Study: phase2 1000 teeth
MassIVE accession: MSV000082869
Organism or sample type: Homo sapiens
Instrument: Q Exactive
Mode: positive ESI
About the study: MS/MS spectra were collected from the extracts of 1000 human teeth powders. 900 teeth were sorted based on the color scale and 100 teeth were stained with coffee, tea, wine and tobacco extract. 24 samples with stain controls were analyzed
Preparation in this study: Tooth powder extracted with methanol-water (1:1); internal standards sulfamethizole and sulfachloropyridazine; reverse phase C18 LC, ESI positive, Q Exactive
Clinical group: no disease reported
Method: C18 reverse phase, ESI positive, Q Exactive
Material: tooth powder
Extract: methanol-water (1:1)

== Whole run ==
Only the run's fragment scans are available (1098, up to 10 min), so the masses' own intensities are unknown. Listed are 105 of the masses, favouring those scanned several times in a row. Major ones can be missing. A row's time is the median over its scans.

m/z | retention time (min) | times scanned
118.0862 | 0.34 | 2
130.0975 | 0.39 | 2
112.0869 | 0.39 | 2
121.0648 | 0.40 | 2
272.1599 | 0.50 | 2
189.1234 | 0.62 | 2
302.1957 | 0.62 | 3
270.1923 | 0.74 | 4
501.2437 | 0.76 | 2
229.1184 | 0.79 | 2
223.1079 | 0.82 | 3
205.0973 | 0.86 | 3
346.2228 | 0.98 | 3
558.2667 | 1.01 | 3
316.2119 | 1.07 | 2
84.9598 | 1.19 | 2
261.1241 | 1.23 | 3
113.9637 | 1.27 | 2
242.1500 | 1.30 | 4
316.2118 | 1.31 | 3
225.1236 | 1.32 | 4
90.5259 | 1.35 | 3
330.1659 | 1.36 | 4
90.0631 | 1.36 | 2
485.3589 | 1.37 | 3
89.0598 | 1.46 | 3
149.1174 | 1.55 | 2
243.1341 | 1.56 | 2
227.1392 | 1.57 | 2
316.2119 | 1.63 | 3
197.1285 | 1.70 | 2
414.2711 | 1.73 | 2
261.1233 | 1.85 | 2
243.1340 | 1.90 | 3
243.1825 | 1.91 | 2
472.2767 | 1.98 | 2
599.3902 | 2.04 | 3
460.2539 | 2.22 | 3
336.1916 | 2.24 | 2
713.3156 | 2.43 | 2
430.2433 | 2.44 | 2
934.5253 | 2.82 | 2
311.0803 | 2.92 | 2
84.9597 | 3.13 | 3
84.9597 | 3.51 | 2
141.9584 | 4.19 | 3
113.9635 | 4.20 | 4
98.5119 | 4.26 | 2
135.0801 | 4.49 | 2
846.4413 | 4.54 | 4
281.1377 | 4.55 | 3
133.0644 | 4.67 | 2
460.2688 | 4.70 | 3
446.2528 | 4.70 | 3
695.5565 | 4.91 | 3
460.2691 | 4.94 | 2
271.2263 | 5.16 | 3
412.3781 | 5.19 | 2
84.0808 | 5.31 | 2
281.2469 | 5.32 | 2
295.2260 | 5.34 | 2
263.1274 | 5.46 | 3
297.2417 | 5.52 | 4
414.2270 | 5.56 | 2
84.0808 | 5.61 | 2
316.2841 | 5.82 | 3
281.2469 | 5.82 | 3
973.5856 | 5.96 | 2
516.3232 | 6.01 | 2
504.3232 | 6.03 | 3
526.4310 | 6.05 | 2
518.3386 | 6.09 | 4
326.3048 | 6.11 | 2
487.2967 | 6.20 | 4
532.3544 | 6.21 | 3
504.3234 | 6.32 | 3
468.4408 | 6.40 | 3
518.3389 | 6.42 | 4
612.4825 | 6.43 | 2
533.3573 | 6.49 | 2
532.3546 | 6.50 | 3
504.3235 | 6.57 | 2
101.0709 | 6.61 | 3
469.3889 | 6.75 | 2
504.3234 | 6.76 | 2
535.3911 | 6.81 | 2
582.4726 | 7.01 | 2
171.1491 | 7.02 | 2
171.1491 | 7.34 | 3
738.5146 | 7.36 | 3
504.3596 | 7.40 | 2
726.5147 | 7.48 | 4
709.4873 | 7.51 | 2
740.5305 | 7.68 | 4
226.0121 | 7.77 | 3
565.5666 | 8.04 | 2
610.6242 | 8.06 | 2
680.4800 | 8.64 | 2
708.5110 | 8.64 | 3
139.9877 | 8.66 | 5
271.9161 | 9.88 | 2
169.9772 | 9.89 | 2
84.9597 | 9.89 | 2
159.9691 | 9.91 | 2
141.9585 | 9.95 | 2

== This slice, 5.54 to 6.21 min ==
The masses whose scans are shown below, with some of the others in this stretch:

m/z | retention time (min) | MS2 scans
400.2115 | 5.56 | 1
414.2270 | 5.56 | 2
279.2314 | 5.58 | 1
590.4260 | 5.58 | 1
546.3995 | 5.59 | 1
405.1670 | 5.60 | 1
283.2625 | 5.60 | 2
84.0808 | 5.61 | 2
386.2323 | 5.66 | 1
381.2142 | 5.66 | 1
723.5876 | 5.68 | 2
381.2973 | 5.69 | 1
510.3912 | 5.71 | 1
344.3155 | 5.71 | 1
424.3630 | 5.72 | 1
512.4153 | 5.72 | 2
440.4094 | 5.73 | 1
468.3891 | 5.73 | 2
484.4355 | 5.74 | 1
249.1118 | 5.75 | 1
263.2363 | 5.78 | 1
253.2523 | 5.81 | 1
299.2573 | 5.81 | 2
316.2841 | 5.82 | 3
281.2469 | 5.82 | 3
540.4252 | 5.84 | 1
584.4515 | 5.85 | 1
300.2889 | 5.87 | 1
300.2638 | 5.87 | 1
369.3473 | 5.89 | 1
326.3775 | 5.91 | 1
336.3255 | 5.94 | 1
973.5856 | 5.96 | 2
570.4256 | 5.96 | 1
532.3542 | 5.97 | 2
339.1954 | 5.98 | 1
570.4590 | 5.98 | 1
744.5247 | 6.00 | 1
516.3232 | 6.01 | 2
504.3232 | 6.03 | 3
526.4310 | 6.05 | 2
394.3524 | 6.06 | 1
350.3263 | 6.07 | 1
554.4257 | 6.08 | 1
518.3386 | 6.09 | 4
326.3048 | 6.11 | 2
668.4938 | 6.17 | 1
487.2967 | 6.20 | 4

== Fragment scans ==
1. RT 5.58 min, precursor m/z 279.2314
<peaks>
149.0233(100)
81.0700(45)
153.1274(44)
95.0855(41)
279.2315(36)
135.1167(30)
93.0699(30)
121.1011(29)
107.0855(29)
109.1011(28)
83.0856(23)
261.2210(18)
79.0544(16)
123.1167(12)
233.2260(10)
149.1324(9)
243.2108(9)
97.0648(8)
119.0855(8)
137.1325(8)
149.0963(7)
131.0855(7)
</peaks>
Ion formula C18H31O2+; adduct and structure open. (p = 1.00). Likely class: Fatty Acyls.
Peaks:
  279.2315: C18H31O2+ (precursor)
  261.2210: C18H29O+ (H2O lost)
  243.2108: C18H27+ (2 H2O lost)
  233.2260: C17H29+ (CH2O2 lost)
  153.1274: C10H17O+
  149.1324: C11H17+
  149.0963: C10H13O+
  137.1325: C10H17+
  135.1167: C10H15+
  131.0855: C10H11+
  123.1167: C9H15+
  121.1011: C9H13+
  119.0855: C9H11+
  109.1011: C8H13+
  107.0855: C8H11+
  97.0648: C6H9O+
  95.0855: C7H11+
  93.0699: C7H9+
  83.0856: C6H11+
  81.0700: C6H9+
  79.0544: C6H7+

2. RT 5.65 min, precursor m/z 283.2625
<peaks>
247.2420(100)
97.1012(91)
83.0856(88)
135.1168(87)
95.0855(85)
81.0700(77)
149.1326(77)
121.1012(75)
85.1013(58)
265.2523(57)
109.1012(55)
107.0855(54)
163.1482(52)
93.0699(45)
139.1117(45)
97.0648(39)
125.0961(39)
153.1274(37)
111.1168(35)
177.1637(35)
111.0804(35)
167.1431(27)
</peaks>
Ion formula C18H35O2+; adduct and structure open. (p = 1.00).
Peaks:
  265.2523: C18H33O+ (H2O lost)
  247.2420: C18H31+ (2 H2O lost)
  167.1431: C11H19O+
  153.1274: C10H17O+
  149.1326: C11H17+
  139.1117: C9H15O+
  135.1168: C10H15+
  125.0961: C8H13O+
  121.1012: C9H13+
  111.1168: C8H15+
  111.0804: C7H11O+
  109.1012: C8H13+
  107.0855: C8H11+
  97.1012: C7H13+
  97.0648: C6H9O+
  95.0855: C7H11+
  93.0699: C7H9+
  85.1013: C6H13+
  83.0856: C6H11+
  81.0700: C6H9+

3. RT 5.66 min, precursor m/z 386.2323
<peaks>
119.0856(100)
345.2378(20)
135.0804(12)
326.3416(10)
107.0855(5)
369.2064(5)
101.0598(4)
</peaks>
Ion C23H32NO4+, likely [M+NH4]+ of C23H28O4; structure open. (p = 0.75).
Peaks:
  369.2064: C23H29O4+ (NH3 lost)
  135.0804: C9H11O+
  119.0856: C9H11+
  107.0855: C8H11+
Candidates for C23H28O4 [M+NH4]+, with the chance of each:
  Cc1cc(C)cc(C2OCC3(CO2)COC(c2cc(C)cc(C)c2)OC3)c1: 0.13
  Cc1ccc(C2OCC3(CO2)COC(c2ccc(C)cc2C)OC3)c(C)c1: 0.08
  Cc1ccc(C)c(C2OCC3(CO2)COC(c2cc(C)ccc2C)OC3)c1: 0.07
  Cc1ccc(C2OCC3(CO2)COC(c2ccc(C)c(C)c2)OC3)cc1C (in silico): 0.06
  CCc1ccc(C2OCC3(CO2)COC(c2ccc(CC)cc2)OC3)cc1 (in silico): 0.04
  not listed: 0.62

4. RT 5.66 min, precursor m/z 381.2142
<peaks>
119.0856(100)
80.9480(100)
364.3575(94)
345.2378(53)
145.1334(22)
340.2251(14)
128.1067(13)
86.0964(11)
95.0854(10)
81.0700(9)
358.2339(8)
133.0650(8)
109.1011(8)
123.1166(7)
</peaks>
Precursor loses HCl to 345.2378. By mass alone: 123.1166 C9H15+, 119.0856 C9H11+, 109.1011 C8H13+, 95.0854 C7H11+, 86.0964 C5H12N+, 81.0700 C6H9+. No formula scored well. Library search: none.

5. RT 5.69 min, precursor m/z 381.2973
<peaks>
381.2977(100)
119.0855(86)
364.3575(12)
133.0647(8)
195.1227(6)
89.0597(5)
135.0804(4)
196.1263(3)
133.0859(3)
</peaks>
Ion C21H42NaO4+, likely [M+Na]+ of C21H42O4; structure open. Another ion of the same compound would help confirm this. (p = 0.92).
Peaks:
  381.2977: C21H42NaO4+ (precursor)
  135.0804: C9H11O+
  119.0855: C9H11+

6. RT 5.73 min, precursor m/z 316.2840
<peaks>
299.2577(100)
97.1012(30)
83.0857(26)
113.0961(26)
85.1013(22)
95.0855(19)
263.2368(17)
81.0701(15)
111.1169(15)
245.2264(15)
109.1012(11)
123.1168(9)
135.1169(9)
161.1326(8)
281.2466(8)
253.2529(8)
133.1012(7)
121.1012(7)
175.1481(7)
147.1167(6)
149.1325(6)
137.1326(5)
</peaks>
Ion C18H38NO3+, likely [M+NH4]+ of C18H34O3; structure open. (p = 0.96). Likely class: Fatty Acyls.
Peaks:
  299.2577: C18H35O3+ (NH3 lost)
  281.2466: C18H33O2+ (H2O + NH3 lost)
  263.2368: C18H31O+ (2 H2O + NH3 lost)
  253.2529: C17H33O+ (CH5NO2 lost)
  245.2264: C18H29+
  161.1326: C12H17+
  149.1325: C11H17+
  147.1167: C11H15+
  137.1326: C10H17+
  135.1169: C10H15+
  133.1012: C10H13+
  123.1168: C9H15+
  121.1012: C9H13+
  113.0961: C7H13O+
  111.1169: C8H15+
  109.1012: C8H13+
  97.1012: C7H13+
  95.0855: C7H11+
  85.1013: C6H13+
  83.0857: C6H11+
  81.0701: C6H9+
Candidates for C18H34O3 [M+NH4]+, with the chance of each:
  FA 18:1+1O, CCCCCCCCC1OC1CCCCCCCC(=O)O: 0.29
  10-Oxooctadecanoic acid, CCCCCCCCC(=O)CCCCCCCCC(=O)O: 0.25
  9-Oxooctadecanoic acid, CCCCCCCCCC(=O)CCCCCCCC(=O)O: 0.04
  not listed: 0.42

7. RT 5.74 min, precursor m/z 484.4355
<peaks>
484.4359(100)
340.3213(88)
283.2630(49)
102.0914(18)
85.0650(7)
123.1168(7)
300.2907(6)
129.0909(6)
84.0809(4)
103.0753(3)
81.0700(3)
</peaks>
Ion formula C29H58NO4+; adduct and structure open. (p = 0.92). Likely class: Fatty Acyls.
Peaks:
  484.4359: C29H58NO4+ (precursor)
  340.3213: C21H42NO2+
  300.2907: C18H38NO2+
  283.2630: C18H35O2+
  129.0909: C7H13O2+
  123.1168: C9H15+
  102.0914: C5H12NO+
  85.0650: C5H9O+
  84.0809: C5H10N+

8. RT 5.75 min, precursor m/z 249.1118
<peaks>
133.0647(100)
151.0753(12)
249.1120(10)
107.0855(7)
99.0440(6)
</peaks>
Ion formula C14H17O4+; adduct and structure open. (p = 1.00).
Peaks:
  249.1120: C14H17O4+ (precursor)
  151.0753: C9H11O2+ (C5H6O2 lost)
  133.0647: C9H9O+
  107.0855: C8H11+
  99.0440: C5H7O2+

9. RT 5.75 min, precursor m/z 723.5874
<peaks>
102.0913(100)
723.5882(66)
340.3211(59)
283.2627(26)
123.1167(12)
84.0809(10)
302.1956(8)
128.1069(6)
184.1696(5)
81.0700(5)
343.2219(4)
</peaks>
Tentative composition C42H79N2O7+. (p = 0.76).
Peaks:
  723.5882: C42H79N2O7+ (precursor)
  340.3211: C21H42NO2+
  302.1956: C15H28NO5+
  283.2627: C18H35O2+
  184.1696: C11H22NO+
  128.1069: C7H14NO+
  123.1167: C9H15+
  102.0913: C5H12NO+
  84.0809: C5H10N+
  81.0700: C6H9+

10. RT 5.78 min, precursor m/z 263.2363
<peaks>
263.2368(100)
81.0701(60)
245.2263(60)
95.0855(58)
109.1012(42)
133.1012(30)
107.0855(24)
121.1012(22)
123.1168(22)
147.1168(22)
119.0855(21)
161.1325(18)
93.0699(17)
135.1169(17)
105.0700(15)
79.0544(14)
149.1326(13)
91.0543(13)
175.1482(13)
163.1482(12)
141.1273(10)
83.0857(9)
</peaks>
Elutes with scan 6, and the two masses fit one molecule, C18H34O3, as [M+NH4]+ there and [M+H-2H2O]+ here. The ion is then C18H31O+.
Peaks:
  263.2368: C18H31O+ (precursor)
  245.2263: C18H29+ (H2O lost)
  175.1482: C13H19+ (C5H12O lost)
  163.1482: C12H19+
  161.1325: C12H17+
  149.1326: C11H17+
  147.1168: C11H15+
  141.1273: C9H17O+
  135.1169: C10H15+
  133.1012: C10H13+
  123.1168: C9H15+
  121.1012: C9H13+
  119.0855: C9H11+
  109.1012: C8H13+
  107.0855: C8H11+
  105.0700: C8H9+
  95.0855: C7H11+
  93.0699: C7H9+
  91.0543: C7H7+
  83.0857: C6H11+
  81.0701: C6H9+
  79.0544: C6H7+

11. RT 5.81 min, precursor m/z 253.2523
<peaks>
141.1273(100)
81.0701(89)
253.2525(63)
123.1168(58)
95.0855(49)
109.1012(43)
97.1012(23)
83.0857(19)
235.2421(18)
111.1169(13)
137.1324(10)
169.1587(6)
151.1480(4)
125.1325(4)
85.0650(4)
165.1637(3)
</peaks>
Ion formula C17H33O+; adduct and structure open. (p = 1.00).
Peaks:
  253.2525: C17H33O+ (precursor)
  235.2421: C17H31+ (H2O lost)
  169.1587: C11H21O+ (C6H12 lost)
  151.1480: C11H19+
  141.1273: C9H17O+
  137.1324: C10H17+
  125.1325: C9H17+
  123.1168: C9H15+
  111.1169: C8H15+
  109.1012: C8H13+
  97.1012: C7H13+
  95.0855: C7H11+
  83.0857: C6H11+
  81.0701: C6H9+

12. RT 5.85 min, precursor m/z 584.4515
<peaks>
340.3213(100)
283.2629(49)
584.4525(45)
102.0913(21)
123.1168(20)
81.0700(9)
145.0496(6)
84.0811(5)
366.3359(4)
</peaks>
Ion C33H62NO7+, likely [M+H]+ of C33H61NO7; structure open. (p = 0.93). Likely class: Fatty Acyls.
Peaks:
  584.4525: C33H62NO7+ (precursor)
  366.3359: C23H44NO2+
  340.3213: C21H42NO2+
  283.2629: C18H35O2+
  145.0496: C6H9O4+
  123.1168: C9H15+
  102.0913: C5H12NO+
  84.0811: C5H10N+
  81.0700: C6H9+
Candidates for C33H61NO7 [M+H]+, with the chance of each:
  CCCCCCCCCCCCCCCC(=O)OCCN1C(C)(C)CC(OC(=O)CCC(=O)OCCO)CC1(C)C (in silico): 0.19
  not listed: 0.81

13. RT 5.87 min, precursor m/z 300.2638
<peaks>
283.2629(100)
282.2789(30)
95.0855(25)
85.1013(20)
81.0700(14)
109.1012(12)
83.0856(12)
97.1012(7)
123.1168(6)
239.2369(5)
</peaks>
Candidate ion formulas, none certain: C16H34N3O2+, score 0.57. The first would be C16H33N3O2 as [M+H]+. If C16H34N3O2+: fragment formulas: 123.1168 C9H15+, 109.1012 C8H13+, 97.1012 C7H13+, 95.0855 C7H11+, 85.1013 C6H13+, 83.0856 C6H11+, 81.0700 C6H9+. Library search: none.

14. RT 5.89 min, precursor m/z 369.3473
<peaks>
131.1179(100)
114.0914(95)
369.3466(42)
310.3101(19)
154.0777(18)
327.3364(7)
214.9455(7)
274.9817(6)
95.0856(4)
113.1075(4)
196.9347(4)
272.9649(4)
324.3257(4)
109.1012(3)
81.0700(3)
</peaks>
[M+H]+ of C22H44N2O2; a weak lead is CCCCCCCCCCCCCCCC(=O)NCCCCNC(C)=O or something close to it. The candidate was generated in silico. (p = 0.77). Likely class: Carboximidic acids and derivatives.
Peaks:
  369.3466: C22H45N2O2+ (precursor)
  327.3364: C20H43N2O+ (C2H2O lost)
  310.3101: C20H40NO+ (C2H5NO lost)
  131.1179: C6H15N2O+
  114.0914: C6H12NO+
  113.1075: C6H13N2+
  95.0856: C7H11+

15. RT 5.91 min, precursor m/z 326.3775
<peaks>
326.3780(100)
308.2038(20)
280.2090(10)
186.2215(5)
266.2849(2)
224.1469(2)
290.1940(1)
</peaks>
Tentative composition C22H48N+.

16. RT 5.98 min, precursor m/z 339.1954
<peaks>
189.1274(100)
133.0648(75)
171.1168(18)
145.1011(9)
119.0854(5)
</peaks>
Tentative composition C22H27O3+. (p = 0.83).
Peaks:
  189.1274: C13H17O+
  171.1168: C13H15+
  145.1011: C11H13+
  133.0648: C9H9O+
  119.0854: C9H11+

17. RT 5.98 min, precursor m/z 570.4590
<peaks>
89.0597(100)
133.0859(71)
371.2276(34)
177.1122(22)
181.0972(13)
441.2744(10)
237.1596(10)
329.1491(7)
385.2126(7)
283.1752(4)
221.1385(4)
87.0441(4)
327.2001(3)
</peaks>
Ion C29H64NO9+, likely [M+NH4]+ of C29H60O9; structure open. (p = 0.94). Likely class: Organooxygen compounds.
Peaks:
  371.2276: C16H35O9+
  283.1752: C12H27O7+
  177.1122: C8H17O4+
  133.0859: C6H13O3+
  89.0597: C4H9O2+
Candidates for C29H60O9 [M+NH4]+, with the chance of each:
  CCCCCCCCCCCC(C)OCCOCCOCCOCCOCCOCCOCCOCCO: 0.26
  CCCCCCCCCCCCCOCCOCCOCCOCCOCCOCCOCCOCCO: 0.14
  CCCCCCCCCCC(CC)OCCOCCOCCOCCOCCOCCOCCOCCO (in silico): 0.04
  CCCCCCC(CCCCCC)OCCOCCOCCOCCOCCOCCOCCOCCO (in silico): 0.03
  not listed: 0.53

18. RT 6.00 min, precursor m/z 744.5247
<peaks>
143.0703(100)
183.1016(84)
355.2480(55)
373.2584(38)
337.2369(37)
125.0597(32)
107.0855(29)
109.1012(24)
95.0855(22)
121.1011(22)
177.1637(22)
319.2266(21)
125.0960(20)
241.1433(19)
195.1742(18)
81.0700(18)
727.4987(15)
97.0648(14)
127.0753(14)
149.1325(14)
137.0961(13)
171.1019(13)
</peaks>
Ion C40H74NO11+, likely [M+NH4]+ of C40H70O11; structure open. (p = 0.97).
Peaks:
  727.4987: C40H71O11+ (NH3 lost)
  373.2584: C20H37O6+
  355.2480: C20H35O5+
  337.2369: C20H33O4+
  319.2266: C20H31O3+
  241.1433: C13H21O4+
  195.1742: C13H23O+
  183.1016: C10H15O3+
  177.1637: C13H21+
  171.1019: C9H15O3+
  149.1325: C11H17+
  143.0703: C7H11O3+
  137.0961: C9H13O+
  127.0753: C7H11O2+
  125.0960: C8H13O+
  125.0597: C7H9O2+
  121.1011: C9H13+
  109.1012: C8H13+
  107.0855: C8H11+
  97.0648: C6H9O+
  95.0855: C7H11+
  81.0700: C6H9+

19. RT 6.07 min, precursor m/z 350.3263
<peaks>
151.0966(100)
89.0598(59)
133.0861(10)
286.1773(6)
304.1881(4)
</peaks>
Ion C19H44NO4+, likely [M+NH4]+ of C19H40O4; structure open. (p = 0.93). Likely class: Organooxygen compounds.
Peaks:
  151.0966: C6H15O4+
Candidates for C19H40O4 [M+NH4]+, with the chance of each:
  2-[2-(2-tridecoxyethoxy)ethoxy]ethanol, CCCCCCCCCCCCCOCCOCCOCCO: 0.50
  2-[2-(2-tridecan-2-yloxyethoxy)ethoxy]ethanol, CCCCCCCCCCCC(C)OCCOCCOCCO: 0.09
  not listed: 0.41

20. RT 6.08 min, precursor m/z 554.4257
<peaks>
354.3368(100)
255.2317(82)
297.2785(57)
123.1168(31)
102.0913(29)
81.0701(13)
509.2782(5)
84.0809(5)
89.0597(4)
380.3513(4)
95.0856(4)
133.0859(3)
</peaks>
Ion formula C28H60NO9+; adduct and structure open. (p = 0.93).
Peaks:
  297.2785: C19H37O2+
  255.2317: C16H31O2+
  123.1168: C9H15+
  89.0597: C4H9O2+
  81.0701: C6H9+

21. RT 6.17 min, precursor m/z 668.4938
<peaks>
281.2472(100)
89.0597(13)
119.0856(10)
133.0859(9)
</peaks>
Ion C34H70NO11+, likely [M+NH4]+ of C34H66O11; structure open. (p = 0.96).
Peaks:
  281.2472: C18H33O2+
  133.0859: C6H13O3+
  119.0856: C9H11+
  89.0597: C4H9O2+

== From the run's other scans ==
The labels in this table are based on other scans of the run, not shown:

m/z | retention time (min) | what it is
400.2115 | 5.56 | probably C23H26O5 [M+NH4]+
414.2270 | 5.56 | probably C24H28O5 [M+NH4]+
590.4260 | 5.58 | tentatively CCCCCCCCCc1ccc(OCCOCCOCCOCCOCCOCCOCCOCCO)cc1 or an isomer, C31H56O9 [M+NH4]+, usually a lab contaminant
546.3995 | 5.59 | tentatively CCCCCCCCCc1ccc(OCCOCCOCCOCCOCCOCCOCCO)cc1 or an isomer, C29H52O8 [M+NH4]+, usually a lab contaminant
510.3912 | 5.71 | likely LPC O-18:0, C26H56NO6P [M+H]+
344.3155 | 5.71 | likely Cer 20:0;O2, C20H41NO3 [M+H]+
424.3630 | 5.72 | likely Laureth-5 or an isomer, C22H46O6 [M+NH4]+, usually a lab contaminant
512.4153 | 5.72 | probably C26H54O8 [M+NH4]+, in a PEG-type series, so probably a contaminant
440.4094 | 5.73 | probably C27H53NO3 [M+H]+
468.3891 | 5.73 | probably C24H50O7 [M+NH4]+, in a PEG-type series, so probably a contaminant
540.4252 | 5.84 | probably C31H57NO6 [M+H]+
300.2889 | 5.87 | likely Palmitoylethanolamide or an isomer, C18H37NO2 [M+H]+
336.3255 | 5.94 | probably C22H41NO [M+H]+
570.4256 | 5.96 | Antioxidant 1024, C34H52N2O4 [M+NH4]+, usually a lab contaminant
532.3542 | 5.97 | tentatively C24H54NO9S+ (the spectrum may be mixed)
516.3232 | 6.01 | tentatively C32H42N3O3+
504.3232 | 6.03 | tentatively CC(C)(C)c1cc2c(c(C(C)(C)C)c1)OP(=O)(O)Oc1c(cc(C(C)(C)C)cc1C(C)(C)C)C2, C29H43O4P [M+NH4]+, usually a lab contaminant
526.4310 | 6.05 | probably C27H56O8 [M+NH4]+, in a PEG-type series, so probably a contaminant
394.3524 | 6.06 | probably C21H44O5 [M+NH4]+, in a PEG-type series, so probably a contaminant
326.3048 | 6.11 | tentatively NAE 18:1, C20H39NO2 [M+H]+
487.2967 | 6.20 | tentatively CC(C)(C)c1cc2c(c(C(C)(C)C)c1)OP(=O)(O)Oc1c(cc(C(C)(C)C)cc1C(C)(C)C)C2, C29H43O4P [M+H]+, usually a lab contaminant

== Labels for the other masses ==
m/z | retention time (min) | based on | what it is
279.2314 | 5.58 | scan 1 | C18H31O2+
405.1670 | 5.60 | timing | probably [M+Na]+ of the molecule that gives 400.2115 (C23H26O5)
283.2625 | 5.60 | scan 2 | C18H35O2+
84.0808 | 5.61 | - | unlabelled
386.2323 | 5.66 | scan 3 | probably C23H28O4 [M+NH4]+
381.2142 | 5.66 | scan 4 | unlabelled
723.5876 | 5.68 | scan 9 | tentatively C42H79N2O7+
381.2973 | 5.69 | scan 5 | probably C21H42O4 [M+Na]+
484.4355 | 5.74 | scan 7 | C29H58NO4+
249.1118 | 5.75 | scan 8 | C14H17O4+
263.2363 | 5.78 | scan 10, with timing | probably [M+H-2H2O]+ of the molecule that gives 316.2841 (C18H34O3)
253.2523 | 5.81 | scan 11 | C17H33O+
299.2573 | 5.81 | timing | probably [M+H]+ of the molecule that gives 316.2841 (C18H34O3)
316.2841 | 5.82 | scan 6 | probably C18H34O3 [M+NH4]+
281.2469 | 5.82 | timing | probably [M+H-H2O]+ of the molecule that gives 316.2841 (C18H34O3)
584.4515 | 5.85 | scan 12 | probably C33H61NO7 [M+H]+
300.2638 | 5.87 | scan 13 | unlabelled
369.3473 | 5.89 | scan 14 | tentatively CCCCCCCCCCCCCCCC(=O)NCCCCNC(C)=O or an isomer, C22H44N2O2 [M+H]+
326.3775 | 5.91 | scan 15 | tentatively C22H48N+
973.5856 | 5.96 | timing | probably [2M+H]+ of the molecule that gives 504.3232 (C29H43O4P), usually a lab contaminant
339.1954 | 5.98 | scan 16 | tentatively C22H27O3+
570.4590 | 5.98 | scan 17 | probably C29H60O9 [M+NH4]+, in a PEG-type series, so probably a contaminant
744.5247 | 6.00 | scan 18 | probably C40H70O11 [M+NH4]+
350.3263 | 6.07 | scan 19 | probably C19H40O4 [M+NH4]+, in a PEG-type series, so probably a contaminant
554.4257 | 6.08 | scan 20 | C28H60NO9+
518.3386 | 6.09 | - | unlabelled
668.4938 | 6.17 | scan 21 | probably C34H66O11 [M+NH4]+

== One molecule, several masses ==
- At 5.56 min, 2 masses probably come from one molecule, C23H26O5: 400.2115 [M+NH4]+ and 405.1670 [M+Na]+.
- At 5.82 min, 4 masses probably come from one molecule, C18H34O3: 316.2841 [M+NH4]+, 299.2573 [M+H]+, 281.2469 [M+H-H2O]+ and 263.2363 [M+H-2H2O]+.
- At 6.03 min, 2 masses probably come from one molecule, tentatively CC(C)(C)c1cc2c(c(C(C)(C)C)c1)OP(=O)(O)Oc1c(cc(C(C)(C)C)cc1C(C)(C)C)C2 (C29H43O4P), usually a lab contaminant: 504.3232 [M+NH4]+ and 973.5856 [2M+H]+.